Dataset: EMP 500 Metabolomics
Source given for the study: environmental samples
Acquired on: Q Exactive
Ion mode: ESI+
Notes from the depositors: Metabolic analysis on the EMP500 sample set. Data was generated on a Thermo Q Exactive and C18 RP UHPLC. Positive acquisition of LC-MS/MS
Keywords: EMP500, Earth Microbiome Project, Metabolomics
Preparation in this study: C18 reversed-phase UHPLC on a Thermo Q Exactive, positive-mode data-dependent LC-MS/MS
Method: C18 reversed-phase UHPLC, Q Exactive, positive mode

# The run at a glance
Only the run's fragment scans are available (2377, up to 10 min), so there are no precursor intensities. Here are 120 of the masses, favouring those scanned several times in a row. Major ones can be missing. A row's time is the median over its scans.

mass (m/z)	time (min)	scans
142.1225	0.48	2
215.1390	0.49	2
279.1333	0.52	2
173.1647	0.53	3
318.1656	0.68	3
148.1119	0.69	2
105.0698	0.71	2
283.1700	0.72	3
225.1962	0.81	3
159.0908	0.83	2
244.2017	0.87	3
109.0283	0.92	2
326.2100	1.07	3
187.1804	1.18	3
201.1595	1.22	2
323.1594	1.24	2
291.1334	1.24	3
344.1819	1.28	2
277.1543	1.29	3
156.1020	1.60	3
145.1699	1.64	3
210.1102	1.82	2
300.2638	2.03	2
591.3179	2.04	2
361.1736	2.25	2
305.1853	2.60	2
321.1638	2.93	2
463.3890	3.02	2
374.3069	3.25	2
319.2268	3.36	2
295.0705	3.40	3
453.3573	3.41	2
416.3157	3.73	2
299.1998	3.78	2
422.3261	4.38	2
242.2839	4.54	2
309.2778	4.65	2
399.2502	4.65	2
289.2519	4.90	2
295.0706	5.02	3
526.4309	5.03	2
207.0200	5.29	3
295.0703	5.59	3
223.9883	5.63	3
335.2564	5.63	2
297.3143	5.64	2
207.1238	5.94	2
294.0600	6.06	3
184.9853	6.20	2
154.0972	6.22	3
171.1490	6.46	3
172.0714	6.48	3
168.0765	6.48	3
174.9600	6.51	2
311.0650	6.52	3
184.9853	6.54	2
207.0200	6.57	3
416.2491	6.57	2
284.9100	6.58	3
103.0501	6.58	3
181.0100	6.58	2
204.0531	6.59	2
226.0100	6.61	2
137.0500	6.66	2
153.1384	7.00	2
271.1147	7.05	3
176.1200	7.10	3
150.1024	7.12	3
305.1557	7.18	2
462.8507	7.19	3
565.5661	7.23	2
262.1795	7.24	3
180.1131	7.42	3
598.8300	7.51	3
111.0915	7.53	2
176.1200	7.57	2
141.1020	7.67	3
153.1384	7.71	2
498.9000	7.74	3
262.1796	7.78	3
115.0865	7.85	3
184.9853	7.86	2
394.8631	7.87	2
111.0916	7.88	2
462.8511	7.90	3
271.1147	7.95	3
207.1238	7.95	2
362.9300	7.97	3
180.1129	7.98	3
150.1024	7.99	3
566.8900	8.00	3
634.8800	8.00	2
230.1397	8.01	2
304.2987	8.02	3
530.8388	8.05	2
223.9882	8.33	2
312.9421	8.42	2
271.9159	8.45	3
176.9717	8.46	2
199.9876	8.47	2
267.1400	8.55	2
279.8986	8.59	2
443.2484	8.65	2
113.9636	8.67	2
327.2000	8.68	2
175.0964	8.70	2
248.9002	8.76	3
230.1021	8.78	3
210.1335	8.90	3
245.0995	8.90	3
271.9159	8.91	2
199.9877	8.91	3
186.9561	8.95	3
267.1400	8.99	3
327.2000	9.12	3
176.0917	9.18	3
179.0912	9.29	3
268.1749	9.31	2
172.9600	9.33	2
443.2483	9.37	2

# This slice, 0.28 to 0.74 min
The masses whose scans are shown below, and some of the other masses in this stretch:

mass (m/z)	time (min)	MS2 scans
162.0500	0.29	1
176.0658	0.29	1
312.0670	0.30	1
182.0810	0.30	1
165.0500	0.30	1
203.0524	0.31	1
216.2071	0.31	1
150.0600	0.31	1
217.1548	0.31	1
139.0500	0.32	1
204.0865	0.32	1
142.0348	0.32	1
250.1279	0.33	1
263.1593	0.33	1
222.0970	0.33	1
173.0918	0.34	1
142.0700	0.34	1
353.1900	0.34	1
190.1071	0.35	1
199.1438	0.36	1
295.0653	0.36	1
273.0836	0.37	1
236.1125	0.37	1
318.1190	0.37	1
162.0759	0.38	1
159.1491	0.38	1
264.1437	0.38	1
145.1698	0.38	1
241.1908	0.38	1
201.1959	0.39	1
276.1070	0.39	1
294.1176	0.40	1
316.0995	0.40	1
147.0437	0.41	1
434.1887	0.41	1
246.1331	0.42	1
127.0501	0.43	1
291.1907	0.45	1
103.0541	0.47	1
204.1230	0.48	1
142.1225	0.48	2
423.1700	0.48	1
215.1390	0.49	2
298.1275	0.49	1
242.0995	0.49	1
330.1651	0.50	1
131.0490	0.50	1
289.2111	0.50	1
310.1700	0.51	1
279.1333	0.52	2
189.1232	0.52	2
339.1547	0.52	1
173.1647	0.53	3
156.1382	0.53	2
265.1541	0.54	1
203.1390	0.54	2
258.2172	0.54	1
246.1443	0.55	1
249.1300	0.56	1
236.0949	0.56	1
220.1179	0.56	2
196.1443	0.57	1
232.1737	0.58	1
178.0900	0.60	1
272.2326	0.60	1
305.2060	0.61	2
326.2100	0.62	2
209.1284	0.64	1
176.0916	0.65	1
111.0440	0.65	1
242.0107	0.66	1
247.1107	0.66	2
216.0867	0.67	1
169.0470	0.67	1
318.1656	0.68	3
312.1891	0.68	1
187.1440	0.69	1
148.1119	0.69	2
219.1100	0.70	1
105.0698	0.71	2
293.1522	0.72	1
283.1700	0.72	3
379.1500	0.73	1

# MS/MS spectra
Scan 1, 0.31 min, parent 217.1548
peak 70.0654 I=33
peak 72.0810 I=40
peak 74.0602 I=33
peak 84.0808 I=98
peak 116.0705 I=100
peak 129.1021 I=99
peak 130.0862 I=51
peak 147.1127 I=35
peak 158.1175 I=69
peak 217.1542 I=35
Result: Formula C10H20N2O3, ion [M+H]+. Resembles Lys-C4:0 (CCCC(=O)NC(CCCCN)C(=O)O) but not peak for peak; possibly an isomer.
Peak assignments:
  217.1542 C10H21N2O3+ (precursor)
  147.1127 C6H15N2O2+ loss of C4H6O
  130.0862 C6H12NO2+ loss of C4H9NO
  129.1021 C6H13N2O+ loss of C4H8O2
  116.0705 C5H10NO2+
  84.0808 C5H10N+
  74.0602 C3H8NO+
  72.0810 C4H10N+
  70.0654 C4H8N+

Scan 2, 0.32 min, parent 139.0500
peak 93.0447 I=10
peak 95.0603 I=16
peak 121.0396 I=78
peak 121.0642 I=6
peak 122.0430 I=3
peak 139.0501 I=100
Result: Urocanic acid, C6H6N2O2, [M+H]+, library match (level 2). SMILES OC(=O)C=Cc1c[nH]cn1. Compound class: Organoheterocyclic compounds / Azoles.
Peak assignments:
  139.0501 C6H7N2O2+ (precursor)
  121.0396 C6H5N2O+ loss of H2O
  95.0603 C5H7N2+ loss of CO2
  93.0447 C5H5N2+ loss of CH2O2

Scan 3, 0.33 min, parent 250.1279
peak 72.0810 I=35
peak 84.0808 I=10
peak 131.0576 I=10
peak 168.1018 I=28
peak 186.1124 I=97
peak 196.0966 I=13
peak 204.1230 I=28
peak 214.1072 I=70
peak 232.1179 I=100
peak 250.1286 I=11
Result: Ion C10H20NO6+, likely [M+H]+ of C10H19NO6; structure open.
Structure candidates for C10H19NO6 [M+H]+, most likely first:
  CC(C)C(NCC1(O)OCC(O)C1O)C(=O)O (in silico) 0.12
  CC(C)C(NCC(=O)C(O)C(O)CO)C(=O)O 0.08
  other 0.80
Peak assignments:
  250.1286 C10H20NO6+ (precursor)
  232.1179 C10H18NO5+ loss of H2O
  214.1072 C10H16NO4+ loss of 2 H2O
  204.1230 C9H18NO4+ loss of CH2O2
  196.0966 C10H14NO3+ loss of 3 H2O
  186.1124 C9H16NO3+ loss of CH2O2 + H2O
  168.1018 C9H14NO2+
  84.0808 C5H10N+
  72.0810 C4H10N+

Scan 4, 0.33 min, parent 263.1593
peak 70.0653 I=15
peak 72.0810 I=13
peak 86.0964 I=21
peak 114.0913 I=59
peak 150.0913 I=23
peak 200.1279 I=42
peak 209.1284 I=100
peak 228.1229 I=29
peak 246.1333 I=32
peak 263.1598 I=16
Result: Ion C11H23N2O5+, likely [M+H]+ of C11H22N2O5; structure open.
Structure candidates for C11H22N2O5 [M+H]+, most likely first:
  CC(=O)NCCCCNCC(=O)C(O)C(O)CO (in silico) 0.10
  other 0.90
Peak assignments:
  263.1598 C11H23N2O5+ (precursor)
  246.1333 C11H20NO5+ loss of NH3
  228.1229 C11H18NO4+ loss of H2O + NH3
  209.1284 C11H17N2O2+ loss of 3 H2O
  200.1279 C10H18NO3+ loss of CH5NO2
  150.0913 C9H12NO+
  114.0913 C6H12NO+
  86.0964 C5H12N+
  72.0810 C4H10N+
  70.0653 C4H8N+

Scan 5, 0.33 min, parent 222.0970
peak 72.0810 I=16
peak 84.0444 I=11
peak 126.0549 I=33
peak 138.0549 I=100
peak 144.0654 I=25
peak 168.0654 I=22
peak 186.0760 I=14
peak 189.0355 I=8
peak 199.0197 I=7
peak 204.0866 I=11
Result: [M+H]+, C8H15NO6, CC(=O)NC1C(O)OC(CO)C(O)C1O, N-acetylglucosamine [level 2] Ambiguous: N-Acetyl-D-Mannosamine (CC(O)=NC(C=O)C(O)C(O)C(O)CO) fits too. Class: Organic oxygen compounds / Organooxygen compounds.
Peak assignments:
  204.0866 C8H14NO5+ loss of H2O
  186.0760 C8H12NO4+ loss of 2 H2O
  168.0654 C8H10NO3+ loss of 3 H2O
  144.0654 C6H10NO3+ loss of C2H6O3
  138.0549 C7H8NO2+
  126.0549 C6H8NO2+
  84.0444 C4H6NO+

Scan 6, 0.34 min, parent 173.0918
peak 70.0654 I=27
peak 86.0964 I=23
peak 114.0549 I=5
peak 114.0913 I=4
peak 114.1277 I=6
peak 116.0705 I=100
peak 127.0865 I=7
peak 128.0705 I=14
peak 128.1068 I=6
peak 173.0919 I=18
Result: [M+H]+ of C7H12N2O3; probably Glycyl-L-proline, NCC(=O)N1CCCC1C(=O)O or a near isomer. Class: Carboxylic acids and derivatives.
Peak assignments:
  173.0919 C7H13N2O3+ (precursor)
  128.0705 C6H10NO2+ loss of CH3NO
  127.0865 C6H11N2O+ loss of CH2O2
  116.0705 C5H10NO2+ loss of C2H3NO
  114.0913 C6H12NO+ loss of CHNO2
  114.0549 C5H8NO2+ loss of C2H5NO
  86.0964 C5H12N+ loss of C2HNO3
  70.0654 C4H8N+

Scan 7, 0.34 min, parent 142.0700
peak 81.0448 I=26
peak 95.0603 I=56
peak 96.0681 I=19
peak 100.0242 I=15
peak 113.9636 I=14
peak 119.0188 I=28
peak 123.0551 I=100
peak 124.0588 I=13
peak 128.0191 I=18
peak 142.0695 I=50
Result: Precursor loses C3H6 to 100.0242.

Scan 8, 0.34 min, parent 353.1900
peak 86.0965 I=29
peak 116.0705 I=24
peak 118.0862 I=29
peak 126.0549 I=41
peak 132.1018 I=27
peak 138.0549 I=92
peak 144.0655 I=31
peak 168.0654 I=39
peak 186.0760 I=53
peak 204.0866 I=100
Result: By mass alone: 144.0655 C6H10NO3+, 138.0549 C7H8NO2+, 126.0549 C6H8NO2+, 118.0862 C5H12NO2+, 116.0705 C5H10NO2+, 86.0965 C5H12N+.

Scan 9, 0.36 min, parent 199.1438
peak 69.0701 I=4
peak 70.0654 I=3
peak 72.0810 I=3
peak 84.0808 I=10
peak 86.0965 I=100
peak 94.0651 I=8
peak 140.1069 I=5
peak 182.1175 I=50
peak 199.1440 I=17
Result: Appears at about the same time as scan 1, and the two masses fit one molecule, C10H20N2O3, as [M+H]+ there and [M+H-H2O]+ here. The ion is then C10H19N2O2+.
Peak assignments:
  199.1440 C10H19N2O2+ (precursor)
  182.1175 C10H16NO2+ loss of NH3
  140.1069 C8H14NO+ loss of C2H5NO
  86.0965 C5H12N+
  84.0808 C5H10N+
  69.0701 C5H9+

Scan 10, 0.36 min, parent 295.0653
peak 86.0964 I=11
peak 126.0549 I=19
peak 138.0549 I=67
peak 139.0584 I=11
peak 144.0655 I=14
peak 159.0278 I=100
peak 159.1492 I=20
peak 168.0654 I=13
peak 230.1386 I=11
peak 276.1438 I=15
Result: By mass alone: 144.0655 C6H10NO3+, 138.0549 C7H8NO2+, 126.0549 C6H8NO2+, 86.0964 C5H12N+.

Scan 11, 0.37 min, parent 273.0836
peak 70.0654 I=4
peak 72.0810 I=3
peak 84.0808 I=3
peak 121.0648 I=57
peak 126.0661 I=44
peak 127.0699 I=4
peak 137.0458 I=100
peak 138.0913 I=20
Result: Ion formula probably C10H9N8O2+. Another ion of the same compound would help confirm this.
Peak assignments:
  137.0458 C5H5N4O+

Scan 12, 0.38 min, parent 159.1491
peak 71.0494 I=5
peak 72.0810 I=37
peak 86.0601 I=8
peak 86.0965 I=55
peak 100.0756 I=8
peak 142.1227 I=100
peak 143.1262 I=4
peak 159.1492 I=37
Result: Ion formula C8H19N2O+; adduct and structure open. Class: Carboximidic acids and derivatives.
Peak assignments:
  159.1492 C8H19N2O+ (precursor)
  142.1227 C8H16NO+ loss of NH3
  100.0756 C5H10NO+ loss of C3H9N
  86.0965 C5H12N+ loss of C3H7NO
  86.0601 C4H8NO+ loss of C4H11N
  72.0810 C4H10N+ loss of C4H9NO
  71.0494 C4H7O+ loss of C4H12N2

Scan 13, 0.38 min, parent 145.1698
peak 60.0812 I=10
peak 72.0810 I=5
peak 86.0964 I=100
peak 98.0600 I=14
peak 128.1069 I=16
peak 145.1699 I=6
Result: Ion formula C8H21N2+; adduct and structure open. Class: Organonitrogen compounds.
Structure candidates for C8H21N2 [M]+, most likely first:
  C[N+](C)(C)CCCCCN 0.45
  other 0.55
Peak assignments:
  145.1699 C8H21N2+ (precursor)
  86.0964 C5H12N+ loss of C3H9N
  72.0810 C4H10N+ loss of C4H11N
  60.0812 C3H10N+ loss of C5H11N

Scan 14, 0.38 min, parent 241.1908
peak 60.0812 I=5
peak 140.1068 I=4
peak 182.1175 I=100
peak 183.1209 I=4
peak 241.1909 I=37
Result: Ion C13H25N2O2+, likely [M+H]+ of C13H24N2O2; structure open.
Peak assignments:
  241.1909 C13H25N2O2+ (precursor)
  182.1175 C10H16NO2+ loss of C3H9N
  140.1068 C8H14NO+
  60.0812 C3H10N+

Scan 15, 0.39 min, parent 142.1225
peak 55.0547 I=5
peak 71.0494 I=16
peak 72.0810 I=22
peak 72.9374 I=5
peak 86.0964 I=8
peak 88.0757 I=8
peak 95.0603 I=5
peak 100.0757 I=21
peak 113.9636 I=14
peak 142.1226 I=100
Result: Ion formula C8H16NO+; adduct and structure open. Possibly formed in the source.
Peak assignments:
  142.1226 C8H16NO+ (precursor)
  100.0757 C5H10NO+ loss of C3H6
  88.0757 C4H10NO+ loss of C4H6
  86.0964 C5H12N+ loss of C3H4O
  72.0810 C4H10N+ loss of C4H6O
  71.0494 C4H7O+ loss of C4H9N
  55.0547 C4H7+ loss of C4H9NO

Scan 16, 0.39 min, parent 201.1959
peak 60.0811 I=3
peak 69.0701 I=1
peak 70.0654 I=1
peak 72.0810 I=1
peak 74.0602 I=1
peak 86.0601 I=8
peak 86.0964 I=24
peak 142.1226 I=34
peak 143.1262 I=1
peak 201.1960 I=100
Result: Ion C11H25N2O+, likely [M]+ of C11H25N2O; structure open.
Structure candidates for C11H25N2O [M]+, most likely first:
  CCC(=O)NCCCCC[N+](C)(C)C (in silico) 0.18
  other 0.82
Peak assignments:
  201.1960 C11H25N2O+ (precursor)
  142.1226 C8H16NO+ loss of C3H9N
  86.0964 C5H12N+
  86.0601 C4H8NO+
  60.0811 C3H10N+

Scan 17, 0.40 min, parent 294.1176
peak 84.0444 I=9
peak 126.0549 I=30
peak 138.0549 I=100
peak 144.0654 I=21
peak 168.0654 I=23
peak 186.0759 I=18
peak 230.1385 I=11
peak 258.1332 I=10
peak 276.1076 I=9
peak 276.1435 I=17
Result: N-Acetylmuramic Acid, C11H19NO8, [M+H]+, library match (level 2). SMILES CC(=O)NC1C(O)OC(CO)C(O)C1OC(C)C(=O)O Regioisomers cannot be ruled out by MS2. Belongs to Organic oxygen compounds > Organooxygen compounds.
Peak assignments:
  276.1076 C11H18NO7+ loss of H2O
  186.0759 C8H12NO4+
  168.0654 C8H10NO3+
  144.0654 C6H10NO3+
  138.0549 C7H8NO2+
  126.0549 C6H8NO2+
  84.0444 C4H6NO+

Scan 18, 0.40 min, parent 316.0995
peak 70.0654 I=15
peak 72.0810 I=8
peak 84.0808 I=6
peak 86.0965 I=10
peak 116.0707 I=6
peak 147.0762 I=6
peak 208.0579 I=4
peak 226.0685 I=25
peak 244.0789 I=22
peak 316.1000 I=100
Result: Comes out with scan 17, and together they fit one molecule, C11H19NO8, as [M+H]+ there and [M+Na]+ here. [M+Na]+ of C11H19NO8; probably N-Acetylmuramic Acid, CC(=O)NC1C(O)OC(CO)C(O)C1OC(C)C(=O)O or a near isomer. Class: Organooxygen compounds.
Structure candidates for C11H19NO8 [M+Na]+, most likely first:
  N-Acetylmuramic Acid, CC(=O)NC1C(O)OC(CO)C(O)C1OC(C)C(=O)O 0.59
  CC(=O)NC1C(O)OC(CO)C(O)C1OC(=O)C(C)O 0.04
  2-Acetamido-4-O-(1-carboxyethyl)-2-deoxyglucose, CC(=O)NC1C(O)OC(CO)C(OC(C)C(=O)O)C1O 0.04
  other 0.33
Peak assignments:
  316.1000 C11H19NNaO8+ (precursor)
  244.0789 C8H15NNaO6+ loss of C3H4O2
  226.0685 C8H13NNaO5+ loss of C3H6O3
  208.0579 C8H11NNaO4+
  116.0707 C5H10NO2+
  86.0965 C5H12N+
  84.0808 C5H10N+
  72.0810 C4H10N+
  70.0654 C4H8N+

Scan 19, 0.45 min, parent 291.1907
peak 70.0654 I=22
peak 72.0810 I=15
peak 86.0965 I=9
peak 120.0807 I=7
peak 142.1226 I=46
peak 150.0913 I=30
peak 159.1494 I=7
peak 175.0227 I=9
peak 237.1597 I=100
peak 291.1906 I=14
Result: Ion formula probably C13H27N2O5+. Another ion of the same compound would help confirm this.
Peak assignments:
  291.1906 C13H27N2O5+ (precursor)
  237.1597 C13H21N2O2+ loss of 3 H2O
  159.1494 C8H19N2O+
  150.0913 C9H12NO+
  142.1226 C8H16NO+
  120.0807 C8H10N+
  86.0965 C5H12N+
  72.0810 C4H10N+
  70.0654 C4H8N+

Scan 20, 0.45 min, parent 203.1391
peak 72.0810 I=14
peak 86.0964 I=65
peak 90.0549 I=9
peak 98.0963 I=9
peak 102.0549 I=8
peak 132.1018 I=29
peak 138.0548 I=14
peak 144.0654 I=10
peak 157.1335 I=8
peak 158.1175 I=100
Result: Ion C9H19N2O3+, likely [M+H]+ of C9H18N2O3; structure open. Class: Carboxylic acids and derivatives.
Structure candidates for C9H18N2O3 [M+H]+, most likely first:
  Ala-Leu, CC(C)CC(NC(=O)C(C)N)C(=O)O 0.07
  2-(3-aminopropanoylamino)-3-methylpentanoic acid, CCC(C)C(NC(=O)CCN)C(=O)O 0.05
  Ala-Ile, CCC(C)C(NC(=O)C(C)N)C(=O)O 0.04
  other 0.84
Peak assignments:
  158.1175 C8H16NO2+ loss of CH3NO
  157.1335 C8H17N2O+ loss of CH2O2
  144.0654 C6H10NO3+ loss of C3H9N
  132.1018 C6H14NO2+ loss of C3H5NO
  102.0549 C4H8NO2+
  98.0963 C6H12N+
  90.0549 C3H8NO2+
  86.0964 C5H12N+
  72.0810 C4H10N+

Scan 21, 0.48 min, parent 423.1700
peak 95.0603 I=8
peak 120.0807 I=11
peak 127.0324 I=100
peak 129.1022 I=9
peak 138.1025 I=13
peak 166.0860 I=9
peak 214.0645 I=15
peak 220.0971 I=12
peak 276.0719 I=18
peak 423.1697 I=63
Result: By mass alone: 138.1025 C7H12N3+, 129.1022 C6H13N2O+, 120.0807 C8H10N+, 95.0603 C5H7N2+. Formula candidates: C19H27N4O5S+, score 0.08.

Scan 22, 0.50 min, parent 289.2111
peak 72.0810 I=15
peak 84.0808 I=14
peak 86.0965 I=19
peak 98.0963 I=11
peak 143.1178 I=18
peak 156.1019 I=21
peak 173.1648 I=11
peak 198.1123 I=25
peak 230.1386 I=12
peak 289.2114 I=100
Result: Precursor loses C3H9N to 230.1386. Formula candidates: C14H29N2O4+, score 0.85. If right, neutral C14H28N2O4, [M+H]+. Under C14H29N2O4+: fragment formulas: 230.1386 C11H20NO4+, 173.1648 C9H21N2O+, 156.1019 C8H14NO2+, 143.1178 C7H15N2O+, 98.0963 C6H12N+, 86.0965 C5H12N+, 84.0808 C5H10N+, 72.0810 C4H10N+.

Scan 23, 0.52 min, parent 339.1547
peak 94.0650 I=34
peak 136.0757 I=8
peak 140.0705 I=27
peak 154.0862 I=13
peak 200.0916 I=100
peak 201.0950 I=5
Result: Ion formula C16H23N2O6+; adduct and structure open. Another ion of the same compound would help confirm this.
Peak assignments:
  200.0916 C9H14NO4+
  154.0862 C8H12NO2+
  140.0705 C7H10NO2+
  136.0757 C8H10NO+
  94.0650 C6H8N+

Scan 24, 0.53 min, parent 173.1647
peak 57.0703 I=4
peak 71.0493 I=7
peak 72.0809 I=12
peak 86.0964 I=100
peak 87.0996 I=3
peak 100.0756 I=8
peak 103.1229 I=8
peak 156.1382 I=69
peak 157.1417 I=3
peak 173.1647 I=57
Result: Ion formula C9H21N2O+; adduct and structure open. Class: Carboximidic acids and derivatives.
Peak assignments:
  173.1647 C9H21N2O+ (precursor)
  156.1382 C9H18NO+ loss of NH3
  103.1229 C5H15N2+ loss of C4H6O
  100.0756 C5H10NO+ loss of C4H11N
  86.0964 C5H12N+ loss of C4H9NO
  72.0809 C4H10N+
  71.0493 C4H7O+
  57.0703 C4H9+

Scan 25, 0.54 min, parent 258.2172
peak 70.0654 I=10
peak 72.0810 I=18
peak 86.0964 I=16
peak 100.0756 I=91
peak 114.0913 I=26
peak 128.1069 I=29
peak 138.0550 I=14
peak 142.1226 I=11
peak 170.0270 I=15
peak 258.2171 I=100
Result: Ion C13H28N3O2+, likely [M+H]+ of C13H27N3O2; structure open.
Structure candidates for C13H27N3O2 [M+H]+, most likely first:
  CCCC(=O)NCCCCNCCCNC(C)=O (in silico) 0.12
  CCCC(=O)NCCCNCCCCNC(C)=O (in silico) 0.07
  other 0.81
Peak assignments:
  258.2171 C13H28N3O2+ (precursor)
  142.1226 C8H16NO+
  138.0550 C7H8NO2+
  128.1069 C7H14NO+
  114.0913 C6H12NO+
  100.0756 C5H10NO+
  86.0964 C5H12N+
  72.0810 C4H10N+
  70.0654 C4H8N+

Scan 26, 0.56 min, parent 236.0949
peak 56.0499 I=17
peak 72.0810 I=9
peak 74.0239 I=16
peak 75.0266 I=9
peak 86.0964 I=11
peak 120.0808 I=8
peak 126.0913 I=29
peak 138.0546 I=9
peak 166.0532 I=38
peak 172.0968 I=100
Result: Ion C9H18NO4S+, likely [M+H]+ of C9H17NO4S; structure open. Class: Carboxylic acids and derivatives.
Peak assignments:
  172.0968 C8H14NO3+ loss of CH4OS
  166.0532 C5H12NO3S+ loss of C4H6O
  138.0546 C7H8NO2+
  126.0913 C7H12NO+
  120.0808 C8H10N+
  86.0964 C5H12N+
  75.0266 C3H7S+
  74.0239 C2H4NO2+
  72.0810 C4H10N+
  56.0499 C3H6N+

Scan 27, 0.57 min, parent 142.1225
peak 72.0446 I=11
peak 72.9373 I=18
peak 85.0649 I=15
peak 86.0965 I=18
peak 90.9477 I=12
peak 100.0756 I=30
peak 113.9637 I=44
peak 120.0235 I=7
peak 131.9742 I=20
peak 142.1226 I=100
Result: Ion formula C8H16NO+; adduct and structure open. This scan alone may not settle the call.

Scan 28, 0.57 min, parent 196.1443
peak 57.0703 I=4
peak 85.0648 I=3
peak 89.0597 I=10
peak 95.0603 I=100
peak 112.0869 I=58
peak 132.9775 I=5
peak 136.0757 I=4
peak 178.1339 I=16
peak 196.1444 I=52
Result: Ion C10H18N3O+, likely [M+H]+ of C10H17N3O; structure open. Class: Fatty Acyls.
Peak assignments:
  196.1444 C10H18N3O+ (precursor)
  178.1339 C10H16N3+ loss of H2O
  136.0757 C8H10NO+ loss of C2H8N2
  112.0869 C5H10N3+ loss of C5H8O
  95.0603 C5H7N2+
  57.0703 C4H9+

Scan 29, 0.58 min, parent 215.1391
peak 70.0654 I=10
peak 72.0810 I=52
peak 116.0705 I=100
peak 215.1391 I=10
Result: Level 2: Valylproline | C10H18N2O3 | [M+H]+ | CC(C)C(N)C(=O)N1CCCC1C(=O)O. Class: Carboxylic acids and derivatives.
Peak assignments:
  215.1391 C10H19N2O3+ (precursor)
  116.0705 C5H10NO2+ (piece *N1CCCC1C(=O)O)
  72.0810 C4H10N+ valine immonium
  70.0654 C4H8N+ pyrrolinium (proline/pyrrolidine immonium)

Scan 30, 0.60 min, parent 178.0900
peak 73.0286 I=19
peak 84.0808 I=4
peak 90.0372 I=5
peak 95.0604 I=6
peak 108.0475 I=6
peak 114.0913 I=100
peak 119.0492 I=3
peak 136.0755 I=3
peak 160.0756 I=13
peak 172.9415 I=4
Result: Ion C7H16NO2S+, likely [M+H]+ of C7H15NO2S; structure open.
Peak assignments:
  114.0913 C6H12NO+ loss of CH4OS
  108.0475 C3H10NOS+ loss of C4H6O
  90.0372 C3H8NS+ loss of C4H8O2
  73.0286 C3H5O2+

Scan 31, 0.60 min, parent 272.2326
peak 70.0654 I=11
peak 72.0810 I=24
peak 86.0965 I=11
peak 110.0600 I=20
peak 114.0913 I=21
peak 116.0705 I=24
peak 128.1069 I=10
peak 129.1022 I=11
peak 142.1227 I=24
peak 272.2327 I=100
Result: Ion C14H30N3O2+, likely [M+H]+ of C14H29N3O2; structure open.
Structure candidates for C14H29N3O2 [M+H]+, most likely first:
  CCCC(=O)NCCCCNCCCCNC(C)=O (in silico) 0.17
  other 0.83
Peak assignments:
  272.2327 C14H30N3O2+ (precursor)
  142.1227 C8H16NO+
  129.1022 C6H13N2O+
  128.1069 C7H14NO+
  116.0705 C5H10NO2+
  114.0913 C6H12NO+
  110.0600 C6H8NO+
  86.0965 C5H12N+
  72.0810 C4H10N+
  70.0654 C4H8N+

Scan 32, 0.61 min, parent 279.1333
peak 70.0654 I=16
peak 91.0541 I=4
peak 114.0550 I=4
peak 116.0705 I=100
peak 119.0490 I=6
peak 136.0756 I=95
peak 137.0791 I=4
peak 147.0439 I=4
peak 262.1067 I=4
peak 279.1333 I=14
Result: Level 2: tyrosyl-proline | C14H18N2O4 | [M+H]+ | NC(Cc1ccc(O)cc1)C(=O)N1CCCC1C(=O)O. Belongs to Organic acids and derivatives / Carboxylic acids and derivatives.
Peak assignments:
  279.1333 C14H19N2O4+ (precursor)
  262.1067 C14H16NO4+ loss of NH3
  147.0439 C9H7O2+
  136.0756 C8H10NO+ tyrosine immonium
  119.0490 C8H7O+
  116.0705 C5H10NO2+ (piece *N1CCCC1C(=O)O)
  114.0550 C5H8NO2+ (piece *N1CCCC1C(=O)O)
  91.0541 C7H7+ benzyl/tropylium
  70.0654 C4H8N+ pyrrolinium (proline/pyrrolidine immonium)

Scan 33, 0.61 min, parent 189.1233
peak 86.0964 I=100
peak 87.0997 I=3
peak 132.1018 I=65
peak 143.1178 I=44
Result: Ion C8H17N2O3+, likely [M+H]+ of C8H16N2O3; structure open. Class: Carboxylic acids and derivatives.
Structure candidates for C8H16N2O3 [M+H]+, most likely first:
  Gly-Ile, CCC(C)C(NC(=O)CN)C(=O)O 0.16
  Gly-Leu, CC(C)CC(NC(=O)CN)C(=O)O 0.12
  other 0.72
Peak assignments:
  143.1178 C7H15N2O+ loss of CH2O2
  132.1018 C6H14NO2+ loss of C2H3NO
  86.0964 C5H12N+

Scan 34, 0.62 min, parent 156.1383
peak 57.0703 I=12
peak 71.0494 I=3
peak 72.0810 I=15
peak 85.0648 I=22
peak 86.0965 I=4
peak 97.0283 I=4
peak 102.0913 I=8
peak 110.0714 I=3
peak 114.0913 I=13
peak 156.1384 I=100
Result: Ion formula C9H18NO+; adduct and structure open.
Peak assignments:
  156.1384 C9H18NO+ (precursor)
  114.0913 C6H12NO+ loss of C3H6
  102.0913 C5H12NO+ loss of C4H6
  86.0965 C5H12N+ loss of C4H6O
  85.0648 C5H9O+ loss of C4H9N
  72.0810 C4H10N+ loss of C5H8O
  71.0494 C4H7O+ loss of C5H11N
  57.0703 C4H9+ loss of C5H9NO

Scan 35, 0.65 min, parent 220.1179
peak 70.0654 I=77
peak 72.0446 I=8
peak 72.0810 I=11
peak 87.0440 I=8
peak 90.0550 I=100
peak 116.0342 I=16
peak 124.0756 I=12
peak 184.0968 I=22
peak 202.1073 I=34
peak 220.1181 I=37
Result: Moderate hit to pantothenic acid, CC(C)(CO)C(O)C(=O)NCCC(=O)O; C9H17NO5 as [M+H]+. The formula is firmer than the structure. (Organic oxygen compounds > Organooxygen compounds).
Peak assignments:
  220.1181 C9H18NO5+ (precursor)
  202.1073 C9H16NO4+ loss of H2O
  184.0968 C9H14NO3+ loss of 2 H2O
  124.0756 C7H10NO+
  116.0342 C4H6NO3+
  90.0550 C3H8NO2+
  72.0446 C3H6NO+

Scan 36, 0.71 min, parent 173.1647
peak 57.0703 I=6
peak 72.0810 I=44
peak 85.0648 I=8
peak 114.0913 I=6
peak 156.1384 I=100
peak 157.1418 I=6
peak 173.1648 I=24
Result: Ion C9H21N2O+, likely [M+H]+ of C9H20N2O; structure open. Class: Carboximidic acids and derivatives.
Peak assignments:
  173.1648 C9H21N2O+ (precursor)
  156.1384 C9H18NO+ loss of NH3
  114.0913 C6H12NO+ loss of C3H9N
  85.0648 C5H9O+ loss of C4H12N2
  72.0810 C4H10N+
  57.0703 C4H9+

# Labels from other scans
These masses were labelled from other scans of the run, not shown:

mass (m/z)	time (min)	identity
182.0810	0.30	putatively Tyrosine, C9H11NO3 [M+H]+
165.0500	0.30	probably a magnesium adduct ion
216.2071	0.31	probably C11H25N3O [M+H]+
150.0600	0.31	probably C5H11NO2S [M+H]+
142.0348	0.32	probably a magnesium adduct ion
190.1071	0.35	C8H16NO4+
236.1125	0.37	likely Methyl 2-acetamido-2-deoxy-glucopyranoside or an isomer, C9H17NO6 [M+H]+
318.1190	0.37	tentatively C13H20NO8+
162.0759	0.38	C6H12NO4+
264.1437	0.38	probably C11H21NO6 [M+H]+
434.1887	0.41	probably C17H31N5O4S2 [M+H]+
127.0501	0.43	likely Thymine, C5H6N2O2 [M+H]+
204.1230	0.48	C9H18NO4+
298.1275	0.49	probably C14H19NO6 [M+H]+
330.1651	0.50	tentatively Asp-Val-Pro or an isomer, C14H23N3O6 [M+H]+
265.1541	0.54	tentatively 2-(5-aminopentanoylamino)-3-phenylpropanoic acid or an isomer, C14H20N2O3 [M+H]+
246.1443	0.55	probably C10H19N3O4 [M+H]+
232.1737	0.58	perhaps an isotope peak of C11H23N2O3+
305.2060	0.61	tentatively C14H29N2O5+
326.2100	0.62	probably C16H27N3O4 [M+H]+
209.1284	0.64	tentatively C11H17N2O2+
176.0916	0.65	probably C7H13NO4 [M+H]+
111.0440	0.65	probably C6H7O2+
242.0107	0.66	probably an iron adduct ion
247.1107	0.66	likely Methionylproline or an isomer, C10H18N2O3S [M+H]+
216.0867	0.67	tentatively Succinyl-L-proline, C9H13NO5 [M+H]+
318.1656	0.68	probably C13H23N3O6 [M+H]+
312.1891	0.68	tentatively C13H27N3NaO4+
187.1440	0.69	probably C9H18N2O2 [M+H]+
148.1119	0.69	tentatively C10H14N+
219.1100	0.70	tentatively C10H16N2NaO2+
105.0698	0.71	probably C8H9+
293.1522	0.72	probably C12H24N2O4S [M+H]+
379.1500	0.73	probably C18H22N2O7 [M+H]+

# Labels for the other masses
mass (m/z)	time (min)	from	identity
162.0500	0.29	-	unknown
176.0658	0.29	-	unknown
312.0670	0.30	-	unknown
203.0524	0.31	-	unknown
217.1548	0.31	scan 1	tentatively Lys-C4:0 or an isomer, C10H20N2O3 [M+H]+
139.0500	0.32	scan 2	putatively Urocanic acid, C6H6N2O2 [M+H]+
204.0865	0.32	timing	probably [M+H-H2O]+ of the molecule that gives 222.0970 (putatively N-acetylglucosamine or an isomer)
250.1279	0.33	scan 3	probably C10H19NO6 [M+H]+
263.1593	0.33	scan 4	probably C11H22N2O5 [M+H]+
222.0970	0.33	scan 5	putatively N-acetylglucosamine or an isomer, C8H15NO6 [M+H]+
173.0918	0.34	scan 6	likely Glycyl-L-proline or an isomer, C7H12N2O3 [M+H]+
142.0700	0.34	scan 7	unknown
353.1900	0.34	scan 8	unknown
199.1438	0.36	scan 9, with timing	probably [M+H-H2O]+ of the molecule that gives 217.1548 (tentatively Lys-C4:0 or an isomer)
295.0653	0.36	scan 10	unknown
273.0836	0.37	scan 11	tentatively C10H9N8O2+
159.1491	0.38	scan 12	C8H19N2O+
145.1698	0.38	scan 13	C8H21N2+
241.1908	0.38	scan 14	probably C13H24N2O2 [M+H]+
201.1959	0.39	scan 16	probably C11H25N2O [M]+
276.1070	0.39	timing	probably [M+H-H2O]+ of the molecule that gives 294.1176 (putatively N-Acetylmuramic Acid)
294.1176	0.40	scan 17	putatively N-Acetylmuramic Acid, C11H19NO8 [M+H]+
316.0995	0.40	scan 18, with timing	probably [M+Na]+ of the molecule that gives 294.1176 (putatively N-Acetylmuramic Acid)
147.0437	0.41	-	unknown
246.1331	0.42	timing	probably [M+H-H2O]+ of the molecule that gives 264.1437 (C11H21NO6)
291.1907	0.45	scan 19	tentatively C13H27N2O5+
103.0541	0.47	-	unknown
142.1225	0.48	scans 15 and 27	C8H16NO+
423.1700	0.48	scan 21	unknown
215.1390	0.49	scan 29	putatively Valylproline, C10H18N2O3 [M+H]+
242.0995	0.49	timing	probably [M+Na]+ of the molecule that gives 220.1179 (tentatively pantothenic acid or an isomer)
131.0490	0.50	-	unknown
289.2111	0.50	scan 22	unknown
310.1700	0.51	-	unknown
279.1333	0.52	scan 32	putatively tyrosyl-proline, C14H18N2O4 [M+H]+
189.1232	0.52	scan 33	probably C8H16N2O3 [M+H]+
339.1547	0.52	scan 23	probably C16H23N2O6+
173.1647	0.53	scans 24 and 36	probably C9H20N2O [M+H]+
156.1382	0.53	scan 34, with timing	probably [M+H-NH3]+ of the molecule that gives 173.1647 (C9H20N2O)
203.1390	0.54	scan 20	probably C9H18N2O3 [M+H]+
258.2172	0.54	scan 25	probably C13H27N3O2 [M+H]+
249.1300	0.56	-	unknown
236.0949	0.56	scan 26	probably C9H17NO4S [M+H]+
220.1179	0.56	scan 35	tentatively pantothenic acid or an isomer, C9H17NO5 [M+H]+
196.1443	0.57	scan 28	probably C10H17N3O [M+H]+
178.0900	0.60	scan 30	probably C7H15NO2S [M+H]+
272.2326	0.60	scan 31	probably C14H29N3O2 [M+H]+
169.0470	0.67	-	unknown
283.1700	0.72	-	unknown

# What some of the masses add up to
- At 0.31 min, 2 masses probably come from one molecule, tentatively Lys-C4:0 or an isomer (C10H20N2O3): 217.1548 [M+H]+ and 199.1438 [M+H-H2O]+.
- At 0.33 min, 2 masses probably come from one molecule, putatively N-acetylglucosamine or an isomer (C8H15NO6): 222.0970 [M+H]+ and 204.0865 [M+H-H2O]+.
- At 0.38 min, 2 masses probably come from one molecule, C11H21NO6: 264.1437 [M+H]+ and 246.1331 [M+H-H2O]+.
- At 0.40 min, 3 masses probably come from one molecule, putatively N-Acetylmuramic Acid (C11H19NO8): 294.1176 [M+H]+, 316.0995 [M+Na]+ and 276.1070 [M+H-H2O]+.
- At 0.53 min, 2 masses probably come from one molecule, C9H20N2O: 173.1647 [M+H]+ and 156.1382 [M+H-NH3]+.
- At 0.56 min, 2 masses probably come from one molecule, tentatively pantothenic acid or an isomer (C9H17NO5): 220.1179 [M+H]+ and 242.0995 [M+Na]+.